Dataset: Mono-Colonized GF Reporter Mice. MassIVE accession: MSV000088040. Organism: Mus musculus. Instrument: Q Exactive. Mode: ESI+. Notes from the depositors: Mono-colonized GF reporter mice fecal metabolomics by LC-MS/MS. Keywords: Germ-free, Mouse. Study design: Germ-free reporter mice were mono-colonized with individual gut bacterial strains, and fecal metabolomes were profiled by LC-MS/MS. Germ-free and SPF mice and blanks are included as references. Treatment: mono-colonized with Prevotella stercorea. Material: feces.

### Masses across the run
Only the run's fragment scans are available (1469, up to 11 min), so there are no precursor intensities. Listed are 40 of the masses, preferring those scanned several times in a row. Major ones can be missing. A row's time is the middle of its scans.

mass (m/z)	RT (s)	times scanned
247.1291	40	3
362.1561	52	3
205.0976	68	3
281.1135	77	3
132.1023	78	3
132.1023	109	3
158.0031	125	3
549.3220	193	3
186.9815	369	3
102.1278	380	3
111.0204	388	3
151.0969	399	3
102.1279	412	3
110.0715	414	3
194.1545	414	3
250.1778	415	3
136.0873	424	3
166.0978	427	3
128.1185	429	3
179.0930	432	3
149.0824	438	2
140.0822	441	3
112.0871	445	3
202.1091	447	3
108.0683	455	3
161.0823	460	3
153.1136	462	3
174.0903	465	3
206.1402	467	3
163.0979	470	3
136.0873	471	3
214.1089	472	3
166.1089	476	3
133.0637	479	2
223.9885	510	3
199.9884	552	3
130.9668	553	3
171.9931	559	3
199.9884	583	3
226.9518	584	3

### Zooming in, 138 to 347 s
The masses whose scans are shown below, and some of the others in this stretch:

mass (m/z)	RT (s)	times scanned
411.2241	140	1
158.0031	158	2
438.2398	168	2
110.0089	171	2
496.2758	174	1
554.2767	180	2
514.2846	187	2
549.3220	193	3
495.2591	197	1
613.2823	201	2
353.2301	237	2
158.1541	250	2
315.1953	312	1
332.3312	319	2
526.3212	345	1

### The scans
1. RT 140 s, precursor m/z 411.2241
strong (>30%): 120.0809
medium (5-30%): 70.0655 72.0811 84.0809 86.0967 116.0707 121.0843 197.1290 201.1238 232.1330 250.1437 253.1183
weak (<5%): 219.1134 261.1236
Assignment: Best ion formula, uncertain: C19H31N4O6+. (p = 0.55).
Assigned peaks: 70.0655 C4H8N+ | 72.0811 C4H10N+ | 84.0809 C5H10N+ | 86.0967 C5H12N+ | 116.0707 C5H10NO2+ | 120.0809 C8H10N+ | 197.1290 C10H17N2O2+ | 201.1238 C9H17N2O3+ | 219.1134 C12H15N2O2+ | 232.1330 C14H18NO2+ | 250.1437 C14H20NO3+ | 253.1183 C12H17N2O4+ | 261.1236 C14H17N2O3+

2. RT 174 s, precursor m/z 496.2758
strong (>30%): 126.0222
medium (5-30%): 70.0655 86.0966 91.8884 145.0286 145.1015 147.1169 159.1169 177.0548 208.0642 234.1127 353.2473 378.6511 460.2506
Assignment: Best ion formula, uncertain: C26H42NO6S+. A better scan would help confirm this. (p = 0.87).
Assigned peaks: 70.0655 C4H8N+ | 86.0966 C5H12N+ | 126.0222 C2H8NO3S+ | 145.0286 C9H5O2+ | 145.1015 C11H13+ | 147.1169 C11H15+ | 159.1169 C12H15+ | 177.0548 C10H9O3+ | 208.0642 C7H14NO4S+ | 234.1127 C13H16NO3+ | 353.2473 C24H33O2+ | 460.2506 C26H38NO4S+

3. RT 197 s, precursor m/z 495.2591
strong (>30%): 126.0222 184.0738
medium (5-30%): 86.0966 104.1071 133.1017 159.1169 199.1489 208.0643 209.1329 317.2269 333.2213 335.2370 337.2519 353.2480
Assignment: Fragments with one fitting formula: 159.1169 C12H15+, 133.1017 C10H13+, 104.1071 C5H14NO+, 86.0966 C5H12N+. Commonly read as 104.1071 (choline), though other structures fit.

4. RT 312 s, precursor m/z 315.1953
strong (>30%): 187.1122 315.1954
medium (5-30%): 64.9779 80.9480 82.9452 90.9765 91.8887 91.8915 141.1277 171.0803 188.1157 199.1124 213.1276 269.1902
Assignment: Likely CC(C)c1ccc2c(c1)C(=O)CC1C(C)(C(=O)O)CCCC21C or a close isomer (C20H26O3, [M+H]+). (p = 0.71).
Candidates for C20H26O3 [M+H]+, with the chance of each: 44% CC(C)c1ccc2c(c1)C(=O)CC1C(C)(C(=O)O)CCCC21C | 56% none of these
Assigned peaks: 141.1277 C9H17O+ | 171.0803 C12H11O+ | 187.1122 C13H15O+ | 199.1124 C14H15O+ | 213.1276 C15H17O+ | 269.1902 C19H25O+ | 315.1954 C20H27O3+ (precursor)

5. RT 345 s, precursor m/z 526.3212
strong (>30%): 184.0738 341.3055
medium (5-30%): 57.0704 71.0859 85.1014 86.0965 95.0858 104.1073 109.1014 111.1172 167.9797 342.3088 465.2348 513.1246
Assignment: Fragments with one fitting formula: 111.1172 C8H15+, 109.1014 C8H13+, 104.1073 C5H14NO+, 95.0858 C7H11+, 86.0965 C5H12N+, 85.1014 C6H13+, 71.0859 C5H11+, 57.0704 C4H9+. Commonly read as 104.1073 (choline), though other structures fit.

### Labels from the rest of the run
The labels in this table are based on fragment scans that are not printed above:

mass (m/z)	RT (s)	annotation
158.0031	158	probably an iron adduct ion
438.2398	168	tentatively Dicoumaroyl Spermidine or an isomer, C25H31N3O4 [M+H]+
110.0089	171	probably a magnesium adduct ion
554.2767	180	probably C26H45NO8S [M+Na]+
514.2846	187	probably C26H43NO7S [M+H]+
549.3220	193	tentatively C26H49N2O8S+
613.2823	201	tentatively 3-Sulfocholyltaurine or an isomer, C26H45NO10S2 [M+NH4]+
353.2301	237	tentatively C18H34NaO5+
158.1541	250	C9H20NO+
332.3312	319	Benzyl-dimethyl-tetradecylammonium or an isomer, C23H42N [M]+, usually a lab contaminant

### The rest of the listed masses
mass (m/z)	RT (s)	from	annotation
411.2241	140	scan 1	tentatively C19H31N4O6+
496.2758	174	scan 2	tentatively C26H42NO6S+
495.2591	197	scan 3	unknown
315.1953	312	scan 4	likely CC(C)c1ccc2c(c1)C(=O)CC1C(C)(C(=O)O)CCCC21C or an isomer, C20H26O3 [M+H]+
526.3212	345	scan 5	unknown